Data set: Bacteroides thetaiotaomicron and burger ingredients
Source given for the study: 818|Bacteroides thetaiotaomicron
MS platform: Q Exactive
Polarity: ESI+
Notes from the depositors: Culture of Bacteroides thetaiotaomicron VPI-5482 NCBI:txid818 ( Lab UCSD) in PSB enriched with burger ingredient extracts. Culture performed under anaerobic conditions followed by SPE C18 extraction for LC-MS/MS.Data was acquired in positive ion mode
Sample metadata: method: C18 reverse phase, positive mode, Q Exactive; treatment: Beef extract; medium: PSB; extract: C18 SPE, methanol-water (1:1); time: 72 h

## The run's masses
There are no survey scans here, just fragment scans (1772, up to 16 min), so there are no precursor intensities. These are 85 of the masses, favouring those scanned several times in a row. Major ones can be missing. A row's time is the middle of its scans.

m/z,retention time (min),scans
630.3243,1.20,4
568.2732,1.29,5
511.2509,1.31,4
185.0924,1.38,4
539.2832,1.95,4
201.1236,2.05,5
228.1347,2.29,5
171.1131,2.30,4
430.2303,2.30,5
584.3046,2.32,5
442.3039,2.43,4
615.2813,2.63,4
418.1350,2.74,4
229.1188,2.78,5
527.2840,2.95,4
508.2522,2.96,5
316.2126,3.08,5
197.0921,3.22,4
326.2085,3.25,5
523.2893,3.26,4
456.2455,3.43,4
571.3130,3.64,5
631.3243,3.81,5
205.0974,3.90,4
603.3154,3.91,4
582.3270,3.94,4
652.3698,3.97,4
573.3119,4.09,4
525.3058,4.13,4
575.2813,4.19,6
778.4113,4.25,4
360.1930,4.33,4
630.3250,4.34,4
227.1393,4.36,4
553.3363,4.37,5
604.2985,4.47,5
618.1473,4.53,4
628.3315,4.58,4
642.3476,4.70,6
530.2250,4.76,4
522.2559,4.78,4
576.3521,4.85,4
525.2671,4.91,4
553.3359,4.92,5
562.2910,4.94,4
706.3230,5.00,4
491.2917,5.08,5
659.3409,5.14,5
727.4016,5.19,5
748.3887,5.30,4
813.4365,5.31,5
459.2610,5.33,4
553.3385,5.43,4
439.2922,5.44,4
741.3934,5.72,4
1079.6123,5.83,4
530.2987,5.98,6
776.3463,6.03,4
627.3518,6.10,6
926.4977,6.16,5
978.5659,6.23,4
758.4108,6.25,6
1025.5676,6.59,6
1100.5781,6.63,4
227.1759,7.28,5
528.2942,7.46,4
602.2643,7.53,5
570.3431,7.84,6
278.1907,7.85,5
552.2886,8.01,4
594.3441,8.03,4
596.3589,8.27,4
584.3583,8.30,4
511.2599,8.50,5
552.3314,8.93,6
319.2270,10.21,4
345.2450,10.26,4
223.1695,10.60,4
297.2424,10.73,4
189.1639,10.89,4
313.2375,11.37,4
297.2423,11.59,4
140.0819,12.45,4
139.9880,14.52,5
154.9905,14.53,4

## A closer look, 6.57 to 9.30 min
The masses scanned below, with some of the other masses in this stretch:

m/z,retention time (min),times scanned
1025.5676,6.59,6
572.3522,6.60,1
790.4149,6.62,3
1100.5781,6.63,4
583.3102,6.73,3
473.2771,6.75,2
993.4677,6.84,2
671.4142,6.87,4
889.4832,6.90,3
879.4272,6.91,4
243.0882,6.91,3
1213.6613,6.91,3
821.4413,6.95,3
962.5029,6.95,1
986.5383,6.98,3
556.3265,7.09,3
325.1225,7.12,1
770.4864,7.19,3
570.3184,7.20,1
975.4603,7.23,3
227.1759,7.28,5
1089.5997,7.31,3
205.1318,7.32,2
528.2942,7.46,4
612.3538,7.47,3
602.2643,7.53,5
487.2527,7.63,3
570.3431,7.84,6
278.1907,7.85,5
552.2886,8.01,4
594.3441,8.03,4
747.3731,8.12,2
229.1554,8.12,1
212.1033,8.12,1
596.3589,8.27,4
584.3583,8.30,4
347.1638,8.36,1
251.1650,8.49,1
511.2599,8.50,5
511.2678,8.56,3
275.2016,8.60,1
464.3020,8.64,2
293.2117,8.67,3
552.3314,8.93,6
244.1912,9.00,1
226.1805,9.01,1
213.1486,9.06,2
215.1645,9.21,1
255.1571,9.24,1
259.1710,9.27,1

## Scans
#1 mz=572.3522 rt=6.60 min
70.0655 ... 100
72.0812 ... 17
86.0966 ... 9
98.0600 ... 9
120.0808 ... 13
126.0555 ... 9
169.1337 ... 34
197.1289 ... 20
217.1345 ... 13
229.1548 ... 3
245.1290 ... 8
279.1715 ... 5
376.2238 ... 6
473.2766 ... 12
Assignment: Fragments with one fitting formula: 169.1337 C9H17N2O+, 126.0555 C6H8NO2+, 120.0808 C8H10N+, 98.0600 C5H8NO+, 86.0966 C5H12N+, 72.0812 C4H10N+, 70.0655 C4H8N+. Commonly read as 70.0655 (proline immonium), though other structures fit. Tentative formulas, best first: C32H50N3O4S+, score 0.30.

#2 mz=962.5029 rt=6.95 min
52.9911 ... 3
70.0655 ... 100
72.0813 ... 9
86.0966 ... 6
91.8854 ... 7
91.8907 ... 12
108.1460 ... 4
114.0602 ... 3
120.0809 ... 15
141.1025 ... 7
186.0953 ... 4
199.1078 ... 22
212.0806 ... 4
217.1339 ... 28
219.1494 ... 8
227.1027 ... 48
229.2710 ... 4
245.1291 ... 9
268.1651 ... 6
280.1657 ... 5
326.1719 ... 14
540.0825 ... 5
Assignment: C48H68N9O12+; most likely C48H67N9O12 as [M+H]+. No structure assigned. Estimated probability 0.89.
Peaks: 280.1657 C14H22N3O3+; 268.1651 C13H22N3O3+; 245.1291 C14H17N2O2+; 227.1027 C10H15N2O4+; 219.1494 C13H19N2O+; 217.1339 C13H17N2O+; 199.1078 C9H15N2O3+; 141.1025 C7H13N2O+; 120.0809 C8H10N+; 86.0966 C5H12N+; 72.0813 C4H10N+; 70.0655 C4H8N+
Candidates for C48H67N9O12 [M+H]+, with the chance of each: CC(NC(=O)C(N)C(C)C)C(=O)N1CCCC1C(=O)NC(Cc1ccccc1)C(=O)N1CCCC1C(=O)NC(CCC(=O)O)C(=O)NC(C(=O)NC(Cc1ccccc1)C(=O)NCC(=O)O)C(C)C (in silico) (10%); other (90%)

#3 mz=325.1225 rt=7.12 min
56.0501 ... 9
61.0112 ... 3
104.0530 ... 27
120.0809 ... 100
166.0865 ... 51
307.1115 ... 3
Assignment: [M+H]+ of C15H20N2O4S; probably N-formylmethionylphenylalanine, CSCCC(NC=O)C(=O)NC(Cc1ccccc1)C(=O)O or a near isomer. Estimated probability 0.75. Class: Carboxylic acids and derivatives.
Peaks: 166.0865 C9H12NO2+; 120.0809 C8H10N+; 104.0530 C4H10NS+; 56.0501 C3H6N+

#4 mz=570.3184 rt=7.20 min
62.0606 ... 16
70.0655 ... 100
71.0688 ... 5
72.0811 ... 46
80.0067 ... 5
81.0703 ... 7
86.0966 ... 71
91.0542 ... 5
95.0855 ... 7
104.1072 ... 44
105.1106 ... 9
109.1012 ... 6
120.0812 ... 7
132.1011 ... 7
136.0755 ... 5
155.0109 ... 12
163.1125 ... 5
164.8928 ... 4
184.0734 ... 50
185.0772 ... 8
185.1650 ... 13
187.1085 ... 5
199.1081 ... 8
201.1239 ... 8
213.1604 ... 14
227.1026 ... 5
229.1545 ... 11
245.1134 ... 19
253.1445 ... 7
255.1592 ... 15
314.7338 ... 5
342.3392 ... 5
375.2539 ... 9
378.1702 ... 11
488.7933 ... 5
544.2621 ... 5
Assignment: Fragments with one fitting formula: 120.0812 C8H10N+, 109.1012 C8H13+, 104.1072 C5H14NO+, 95.0855 C7H11+, 91.0542 C7H7+, 86.0966 C5H12N+, 81.0703 C6H9+, 72.0811 C4H10N+, 70.0655 C4H8N+, 62.0606 C2H8NO+. Commonly read as 104.1072 (choline), 70.0655 (proline immonium), though other structures fit. Tentative formulas, best first: C31H44N3O7+, score 0.36.

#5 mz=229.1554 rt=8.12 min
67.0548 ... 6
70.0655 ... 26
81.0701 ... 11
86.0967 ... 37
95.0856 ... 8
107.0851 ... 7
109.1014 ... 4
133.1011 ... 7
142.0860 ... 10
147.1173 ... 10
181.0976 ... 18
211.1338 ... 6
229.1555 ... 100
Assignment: Best ion formula, uncertain: C11H21N2O3+. Estimated probability 0.82. Class: Carboxylic acids and derivatives.
Peaks: 229.1555 precursor; 181.0976 C9H13N2O2+; 142.0860 C7H12NO2+; 133.1011 C10H13+; 109.1014 C8H13+; 107.0851 C8H11+; 95.0856 C7H11+; 86.0967 C5H12N+; 81.0701 C6H9+; 70.0655 C4H8N+; 67.0548 C5H7+

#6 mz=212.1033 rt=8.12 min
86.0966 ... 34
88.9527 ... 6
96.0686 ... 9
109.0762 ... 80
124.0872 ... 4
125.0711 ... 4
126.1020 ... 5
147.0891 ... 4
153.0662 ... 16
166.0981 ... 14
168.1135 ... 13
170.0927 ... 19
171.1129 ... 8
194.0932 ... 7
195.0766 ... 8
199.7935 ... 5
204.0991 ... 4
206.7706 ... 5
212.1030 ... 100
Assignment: Tentatively N-Acetyl-3-methylhistidine, CC(=O)NC(Cc1cncn1C)C(=O)O or a related isomer (C9H13N3O3, [M+H]+). Estimated probability 0.68.
Peaks: 212.1030 precursor; 195.0766 C9H11N2O3+; 194.0932 C9H12N3O2+; 170.0927 C7H12N3O2+; 168.1135 C8H14N3O+; 166.0981 C8H12N3O+; 153.0662 C7H9N2O2+; 126.1020 C6H12N3+; 125.0711 C6H9N2O+; 124.0872 C6H10N3+; 109.0762 C6H9N2+; 86.0966 C5H12N+
Candidates for C9H13N3O3 [M+H]+, with the chance of each: N-Acetyl-3-methylhistidine, CC(=O)NC(Cc1cncn1C)C(=O)O (34%); N-Acetyl-1-methyl-histidine, CC(=O)NC(Cc1cn(C)cn1)C(=O)O (7%); other (59%)

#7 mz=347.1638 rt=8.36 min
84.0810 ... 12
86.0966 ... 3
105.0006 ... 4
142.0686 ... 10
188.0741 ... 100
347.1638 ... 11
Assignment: C15H27N2O5S+; most likely C15H26N2O5S as [M+H]+. No structure assigned. Estimated probability 0.99. Class: Carboxylic acids and derivatives.
Peaks: 347.1638 precursor; 188.0741 C8H14NO2S+; 142.0686 C7H12NS+; 105.0006 C3H5O2S+; 84.0810 C5H10N+
Candidates for C15H26N2O5S [M+H]+, with the chance of each: CC(C)CC(NC(=O)C1(CC(C)C)NC(C(=O)O)CS1)C(=O)O (in silico) (11%); other (89%)

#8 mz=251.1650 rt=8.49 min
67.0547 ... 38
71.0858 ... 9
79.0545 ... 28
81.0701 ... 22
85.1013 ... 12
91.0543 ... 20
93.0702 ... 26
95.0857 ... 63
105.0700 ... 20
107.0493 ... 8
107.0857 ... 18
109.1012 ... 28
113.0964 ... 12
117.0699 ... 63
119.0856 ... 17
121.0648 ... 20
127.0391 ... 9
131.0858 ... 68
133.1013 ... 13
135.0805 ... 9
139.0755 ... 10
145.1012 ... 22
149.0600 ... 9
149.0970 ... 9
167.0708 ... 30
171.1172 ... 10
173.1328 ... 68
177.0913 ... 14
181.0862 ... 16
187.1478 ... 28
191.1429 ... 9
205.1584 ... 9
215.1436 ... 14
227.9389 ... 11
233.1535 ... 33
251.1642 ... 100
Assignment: Ion formula C15H23O3+; adduct and structure open. Estimated probability 1.00.
Peaks: 251.1642 precursor; 233.1535 C15H21O2+; 215.1436 C15H19O+; 205.1584 C14H21O+; 191.1429 C13H19O+; 187.1478 C14H19+; 181.0862 C10H13O3+; 177.0913 C11H13O2+; 173.1328 C13H17+; 171.1172 C13H15+; 167.0708 C9H11O3+; 149.0970 C10H13O+; 149.0600 C9H9O2+; 145.1012 C11H13+; 139.0755 C8H11O2+; 135.0805 C9H11O+; 133.1013 C10H13+; 131.0858 C10H11+; 127.0391 C6H7O3+; 121.0648 C8H9O+; 119.0856 C9H11+; 117.0699 C9H9+; 113.0964 C7H13O+; 109.1012 C8H13+; 107.0857 C8H11+; 107.0493 C7H7O+; 105.0700 C8H9+; 95.0857 C7H11+; 93.0702 C7H9+; 91.0543 C7H7+; 85.1013 C6H13+; 81.0701 C6H9+; 79.0545 C6H7+; 71.0858 C5H11+; 67.0547 C5H7+

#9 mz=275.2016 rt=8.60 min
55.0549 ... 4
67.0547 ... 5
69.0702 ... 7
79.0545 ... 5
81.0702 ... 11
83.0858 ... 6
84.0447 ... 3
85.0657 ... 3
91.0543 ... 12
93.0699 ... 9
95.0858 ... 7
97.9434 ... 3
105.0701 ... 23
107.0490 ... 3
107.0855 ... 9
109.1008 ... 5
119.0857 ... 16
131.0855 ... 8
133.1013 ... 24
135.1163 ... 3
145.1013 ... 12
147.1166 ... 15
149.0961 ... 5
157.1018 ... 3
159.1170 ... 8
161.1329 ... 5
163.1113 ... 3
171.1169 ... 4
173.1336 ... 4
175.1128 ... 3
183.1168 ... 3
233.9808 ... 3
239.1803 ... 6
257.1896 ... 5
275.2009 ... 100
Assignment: Ion formula C18H27O2+; adduct and structure open. Estimated probability 1.00. Class: Fatty Acyls.
Peaks: 275.2009 precursor; 257.1896 C18H25O+; 239.1803 C18H23+; 175.1128 C12H15O+; 173.1336 C13H17+; 171.1169 C13H15+; 163.1113 C11H15O+; 161.1329 C12H17+; 159.1170 C12H15+; 157.1018 C12H13+; 149.0961 C10H13O+; 147.1166 C11H15+; 145.1013 C11H13+; 135.1163 C10H15+; 133.1013 C10H13+; 131.0855 C10H11+; 119.0857 C9H11+; 109.1008 C8H13+; 107.0855 C8H11+; 107.0490 C7H7O+; 105.0701 C8H9+; 95.0858 C7H11+; 93.0699 C7H9+; 91.0543 C7H7+; 85.0657 C5H9O+; 83.0858 C6H11+; 81.0702 C6H9+; 79.0545 C6H7+; 69.0702 C5H9+; 67.0547 C5H7+; 55.0549 C4H7+

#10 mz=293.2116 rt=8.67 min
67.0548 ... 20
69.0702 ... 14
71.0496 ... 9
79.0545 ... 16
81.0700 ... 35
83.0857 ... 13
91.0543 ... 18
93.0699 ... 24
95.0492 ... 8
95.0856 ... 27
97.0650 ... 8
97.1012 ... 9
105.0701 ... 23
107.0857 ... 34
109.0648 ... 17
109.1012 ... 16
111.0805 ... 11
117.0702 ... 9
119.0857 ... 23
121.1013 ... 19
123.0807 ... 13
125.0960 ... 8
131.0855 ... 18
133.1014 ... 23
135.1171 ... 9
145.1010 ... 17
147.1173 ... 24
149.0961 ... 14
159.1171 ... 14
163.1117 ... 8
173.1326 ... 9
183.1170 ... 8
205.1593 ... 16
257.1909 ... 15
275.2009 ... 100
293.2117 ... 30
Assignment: Ion formula C18H29O3+; adduct and structure open. Estimated probability 1.00.
Peaks: 293.2117 precursor; 275.2009 C18H27O2+; 257.1909 C18H25O+; 205.1593 C14H21O+; 173.1326 C13H17+; 163.1117 C11H15O+; 159.1171 C12H15+; 149.0961 C10H13O+; 147.1173 C11H15+; 145.1010 C11H13+; 135.1171 C10H15+; 133.1014 C10H13+; 131.0855 C10H11+; 125.0960 C8H13O+; 123.0807 C8H11O+; 121.1013 C9H13+; 119.0857 C9H11+; 117.0702 C9H9+; 111.0805 C7H11O+; 109.1012 C8H13+; 109.0648 C7H9O+; 107.0857 C8H11+; 105.0701 C8H9+; 97.1012 C7H13+; 97.0650 C6H9O+; 95.0856 C7H11+; 95.0492 C6H7O+; 93.0699 C7H9+; 91.0543 C7H7+; 83.0857 C6H11+; 81.0700 C6H9+; 79.0545 C6H7+; 71.0496 C4H7O+; 69.0702 C5H9+; 67.0548 C5H7+

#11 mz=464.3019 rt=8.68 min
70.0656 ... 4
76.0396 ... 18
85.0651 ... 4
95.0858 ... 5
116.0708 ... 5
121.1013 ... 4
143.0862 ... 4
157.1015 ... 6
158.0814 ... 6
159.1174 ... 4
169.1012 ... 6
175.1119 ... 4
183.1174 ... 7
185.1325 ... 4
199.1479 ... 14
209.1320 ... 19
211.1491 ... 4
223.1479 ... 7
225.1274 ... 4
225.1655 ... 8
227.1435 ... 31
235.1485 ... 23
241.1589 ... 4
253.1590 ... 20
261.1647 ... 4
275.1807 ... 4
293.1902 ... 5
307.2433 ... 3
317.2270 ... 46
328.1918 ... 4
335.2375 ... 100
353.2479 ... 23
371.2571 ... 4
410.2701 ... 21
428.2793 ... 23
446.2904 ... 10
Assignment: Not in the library, but it fragments like glycocholic acid (CC(CCC(=O)NCC(=O)O)C1CCC2C3C(O)CC4CC(O)CCC4(C)C3CC(O)C12C) offset by -2.0157 = -H2. Formula C26H41NO6, [M+H]+. Probably two fewer hydrogens (one more ring or double bond); the site is not known. Treat the relationship as a lead only.
Peaks: 446.2904 C26H40NO5+; 428.2793 C26H38NO4+; 410.2701 C26H36NO3+; 353.2479 C24H33O2+; 335.2375 C24H31O+; 317.2270 C24H29+; 307.2433 C23H31+; 253.1590 C18H21O+; 241.1589 C17H21O+; 235.1485 C18H19+; 227.1435 C16H19O+; 225.1274 C16H17O+; 223.1479 C17H19+; 211.1491 C16H19+; 209.1320 C16H17+; 199.1479 C15H19+; 185.1325 C14H17+; 183.1174 C14H15+; 169.1012 C13H13+; 159.1174 C12H15+; 158.0814 C7H12NO3+; 157.1015 C12H13+; 143.0862 C11H11+; 76.0396 C2H6NO2+

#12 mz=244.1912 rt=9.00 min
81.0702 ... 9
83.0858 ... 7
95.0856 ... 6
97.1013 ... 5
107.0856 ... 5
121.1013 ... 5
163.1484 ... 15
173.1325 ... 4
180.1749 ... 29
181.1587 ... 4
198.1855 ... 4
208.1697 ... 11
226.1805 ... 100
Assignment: C13H26NO3+; most likely C13H25NO3 as [M+H]+. No structure assigned. Estimated probability 0.99. Class: Fatty Acyls.
Peaks: 226.1805 C13H24NO2+; 208.1697 C13H22NO+; 198.1855 C12H24NO+; 181.1587 C12H21O+; 180.1749 C12H22N+; 163.1484 C12H19+; 121.1013 C9H13+; 107.0856 C8H11+; 97.1013 C7H13+; 95.0856 C7H11+; 83.0858 C6H11+; 81.0702 C6H9+
Candidates for C13H25NO3 [M+H]+, with the chance of each: 13-amino-13-oxotridecanoic acid, NC(=O)CCCCCCCCCCCC(=O)O (in silico) (21%); other (79%)

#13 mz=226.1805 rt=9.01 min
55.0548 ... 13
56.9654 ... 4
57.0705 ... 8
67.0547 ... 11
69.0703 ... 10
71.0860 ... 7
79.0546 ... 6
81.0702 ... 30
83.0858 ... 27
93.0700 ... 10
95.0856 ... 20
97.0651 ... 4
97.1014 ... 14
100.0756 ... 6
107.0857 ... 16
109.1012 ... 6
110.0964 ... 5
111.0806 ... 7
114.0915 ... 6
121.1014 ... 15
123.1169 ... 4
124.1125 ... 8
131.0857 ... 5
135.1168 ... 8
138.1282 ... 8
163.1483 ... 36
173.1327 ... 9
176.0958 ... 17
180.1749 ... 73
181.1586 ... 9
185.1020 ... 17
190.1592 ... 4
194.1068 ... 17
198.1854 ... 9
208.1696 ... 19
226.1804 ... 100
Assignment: Appears at about the same time as scan 12, and the two masses fit one molecule, C13H25NO3, as [M+H]+ there and [M+H-H2O]+ here. The ion is then C13H24NO2+.
Peaks: 226.1804 precursor; 181.1586 C12H21O+; 180.1749 C12H22N+; 163.1483 C12H19+; 138.1282 C9H16N+; 135.1168 C10H15+; 124.1125 C8H14N+; 123.1169 C9H15+; 121.1014 C9H13+; 114.0915 C6H12NO+; 111.0806 C7H11O+; 110.0964 C7H12N+; 109.1012 C8H13+; 107.0857 C8H11+; 100.0756 C5H10NO+; 97.1014 C7H13+; 97.0651 C6H9O+; 95.0856 C7H11+; 93.0700 C7H9+; 83.0858 C6H11+; 81.0702 C6H9+; 79.0546 C6H7+; 71.0860 C5H11+; 69.0703 C5H9+; 67.0547 C5H7+; 57.0705 C4H9+; 55.0548 C4H7+

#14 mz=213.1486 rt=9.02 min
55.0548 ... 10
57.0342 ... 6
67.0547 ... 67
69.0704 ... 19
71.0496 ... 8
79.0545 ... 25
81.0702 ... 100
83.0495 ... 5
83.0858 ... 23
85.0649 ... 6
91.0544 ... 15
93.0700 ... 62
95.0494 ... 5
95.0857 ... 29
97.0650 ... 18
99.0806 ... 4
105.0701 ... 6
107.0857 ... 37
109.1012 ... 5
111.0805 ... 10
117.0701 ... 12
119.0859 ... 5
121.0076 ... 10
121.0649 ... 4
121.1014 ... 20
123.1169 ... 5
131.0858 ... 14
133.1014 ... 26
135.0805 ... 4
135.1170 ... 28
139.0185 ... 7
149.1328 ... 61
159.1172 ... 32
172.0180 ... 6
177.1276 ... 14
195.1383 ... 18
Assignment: Ion formula C12H21O3+; adduct and structure open. Estimated probability 1.00.
Peaks: 195.1383 C12H19O2+; 177.1276 C12H17O+; 159.1172 C12H15+; 149.1328 C11H17+; 135.1170 C10H15+; 135.0805 C9H11O+; 133.1014 C10H13+; 131.0858 C10H11+; 123.1169 C9H15+; 121.1014 C9H13+; 119.0859 C9H11+; 117.0701 C9H9+; 111.0805 C7H11O+; 109.1012 C8H13+; 107.0857 C8H11+; 105.0701 C8H9+; 99.0806 C6H11O+; 97.0650 C6H9O+; 95.0857 C7H11+; 95.0494 C6H7O+; 93.0700 C7H9+; 91.0544 C7H7+; 85.0649 C5H9O+; 83.0858 C6H11+; 83.0495 C5H7O+; 81.0702 C6H9+; 79.0545 C6H7+; 71.0496 C4H7O+; 69.0704 C5H9+; 67.0547 C5H7+; 57.0342 C3H5O+; 55.0548 C4H7+

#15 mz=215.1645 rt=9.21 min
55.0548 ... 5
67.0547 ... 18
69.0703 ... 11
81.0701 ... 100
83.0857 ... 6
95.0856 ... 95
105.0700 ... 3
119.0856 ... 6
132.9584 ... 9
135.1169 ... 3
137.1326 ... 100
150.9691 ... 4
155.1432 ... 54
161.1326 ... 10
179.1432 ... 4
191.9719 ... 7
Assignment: C12H23O3+; most likely C12H22O3 as [M+H]+. No structure assigned. Estimated probability 0.96.
Peaks: 161.1326 C12H17+; 155.1432 C10H19O+; 137.1326 C10H17+; 119.0856 C9H11+; 95.0856 C7H11+; 83.0857 C6H11+; 81.0701 C6H9+; 69.0703 C5H9+; 67.0547 C5H7+; 55.0548 C4H7+

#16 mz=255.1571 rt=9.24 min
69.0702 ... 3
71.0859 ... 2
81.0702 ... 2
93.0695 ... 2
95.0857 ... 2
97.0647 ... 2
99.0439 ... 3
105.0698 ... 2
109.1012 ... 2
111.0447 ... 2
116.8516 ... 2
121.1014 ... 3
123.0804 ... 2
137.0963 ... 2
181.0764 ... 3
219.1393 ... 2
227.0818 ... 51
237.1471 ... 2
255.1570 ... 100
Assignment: Best ion formula, uncertain: C12H24NaO4+.

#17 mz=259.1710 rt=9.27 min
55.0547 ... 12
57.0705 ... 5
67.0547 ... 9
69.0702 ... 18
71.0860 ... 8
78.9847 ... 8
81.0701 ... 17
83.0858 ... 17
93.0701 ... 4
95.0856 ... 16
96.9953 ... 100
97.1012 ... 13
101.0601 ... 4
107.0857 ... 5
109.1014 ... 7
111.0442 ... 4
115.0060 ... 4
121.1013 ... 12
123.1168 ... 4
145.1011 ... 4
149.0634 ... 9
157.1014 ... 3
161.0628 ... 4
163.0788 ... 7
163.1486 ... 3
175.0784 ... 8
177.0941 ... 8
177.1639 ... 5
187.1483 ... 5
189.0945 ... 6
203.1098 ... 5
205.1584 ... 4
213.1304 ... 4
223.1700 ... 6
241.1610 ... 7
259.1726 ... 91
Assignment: Fragments with one fitting formula: 121.1013 C9H13+, 109.1014 C8H13+, 97.1012 C7H13+, 95.0856 C7H11+, 83.0858 C6H11+, 81.0701 C6H9+, 71.0860 C5H11+, 69.0702 C5H9+, 67.0547 C5H7+, 57.0705 C4H9+, 55.0547 C4H7+.

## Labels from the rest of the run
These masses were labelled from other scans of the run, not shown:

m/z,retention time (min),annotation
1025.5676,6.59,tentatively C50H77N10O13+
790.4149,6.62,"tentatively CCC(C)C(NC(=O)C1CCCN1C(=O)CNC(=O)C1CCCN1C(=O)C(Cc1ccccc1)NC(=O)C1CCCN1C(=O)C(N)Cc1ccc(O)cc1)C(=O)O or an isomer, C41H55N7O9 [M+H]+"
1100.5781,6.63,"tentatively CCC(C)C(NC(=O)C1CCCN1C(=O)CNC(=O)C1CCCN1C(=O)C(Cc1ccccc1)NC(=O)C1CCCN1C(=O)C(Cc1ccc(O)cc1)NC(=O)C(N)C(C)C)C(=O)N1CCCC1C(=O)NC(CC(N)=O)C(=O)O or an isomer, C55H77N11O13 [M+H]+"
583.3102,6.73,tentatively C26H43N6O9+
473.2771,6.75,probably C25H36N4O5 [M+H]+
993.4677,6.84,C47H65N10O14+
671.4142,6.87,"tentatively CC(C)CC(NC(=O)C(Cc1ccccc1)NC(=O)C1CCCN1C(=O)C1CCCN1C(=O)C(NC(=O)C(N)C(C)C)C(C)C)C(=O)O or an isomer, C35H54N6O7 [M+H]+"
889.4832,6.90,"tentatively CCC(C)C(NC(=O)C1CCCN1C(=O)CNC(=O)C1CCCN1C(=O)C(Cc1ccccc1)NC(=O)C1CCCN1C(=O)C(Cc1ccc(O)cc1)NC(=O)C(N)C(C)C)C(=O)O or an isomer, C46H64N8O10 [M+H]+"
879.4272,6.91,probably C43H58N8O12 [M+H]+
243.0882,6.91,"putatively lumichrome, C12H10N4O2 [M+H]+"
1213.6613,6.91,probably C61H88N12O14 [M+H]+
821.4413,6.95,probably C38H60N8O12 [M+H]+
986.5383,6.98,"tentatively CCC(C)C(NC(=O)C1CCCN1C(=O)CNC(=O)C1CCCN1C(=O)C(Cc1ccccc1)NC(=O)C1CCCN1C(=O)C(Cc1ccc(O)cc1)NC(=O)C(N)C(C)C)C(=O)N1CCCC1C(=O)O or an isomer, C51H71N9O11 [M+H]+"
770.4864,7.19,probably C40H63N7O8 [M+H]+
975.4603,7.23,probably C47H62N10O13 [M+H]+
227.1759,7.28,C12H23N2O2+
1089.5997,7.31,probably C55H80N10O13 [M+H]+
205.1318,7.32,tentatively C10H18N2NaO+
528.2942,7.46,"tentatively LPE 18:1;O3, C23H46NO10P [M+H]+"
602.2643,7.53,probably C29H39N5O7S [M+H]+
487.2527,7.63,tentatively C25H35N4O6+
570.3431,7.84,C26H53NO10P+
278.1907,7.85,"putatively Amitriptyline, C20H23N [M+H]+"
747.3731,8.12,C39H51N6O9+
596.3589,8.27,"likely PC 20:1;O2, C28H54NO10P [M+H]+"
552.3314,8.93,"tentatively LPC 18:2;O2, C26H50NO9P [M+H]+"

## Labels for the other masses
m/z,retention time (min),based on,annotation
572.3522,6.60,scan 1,unknown
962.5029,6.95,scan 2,probably C48H67N9O12 [M+H]+
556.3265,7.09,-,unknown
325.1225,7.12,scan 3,"likely N-formylmethionylphenylalanine or an isomer, C15H20N2O4S [M+H]+"
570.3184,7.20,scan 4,unknown
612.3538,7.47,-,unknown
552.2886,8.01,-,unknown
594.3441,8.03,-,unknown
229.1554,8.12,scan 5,tentatively C11H21N2O3+
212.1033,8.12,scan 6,"tentatively N-Acetyl-3-methylhistidine or an isomer, C9H13N3O3 [M+H]+"
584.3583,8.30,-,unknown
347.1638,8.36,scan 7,probably C15H26N2O5S [M+H]+
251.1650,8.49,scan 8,C15H23O3+
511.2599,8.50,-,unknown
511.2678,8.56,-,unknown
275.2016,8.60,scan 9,C18H27O2+
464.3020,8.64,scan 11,probably C26H41NO6 [M+H]+
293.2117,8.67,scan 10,C18H29O3+
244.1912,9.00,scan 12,probably C13H25NO3 [M+H]+
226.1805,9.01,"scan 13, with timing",probably [M+H-H2O]+ of the molecule that gives 244.1912 (C13H25NO3)
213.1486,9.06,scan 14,C12H21O3+
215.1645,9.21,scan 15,probably C12H22O3 [M+H]+
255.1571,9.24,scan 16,tentatively C12H24NaO4+
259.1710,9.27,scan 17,unknown

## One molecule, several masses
- At 9.00 min, 2 masses probably come from one molecule, C13H25NO3: 244.1912 [M+H]+ and 226.1805 [M+H-H2O]+.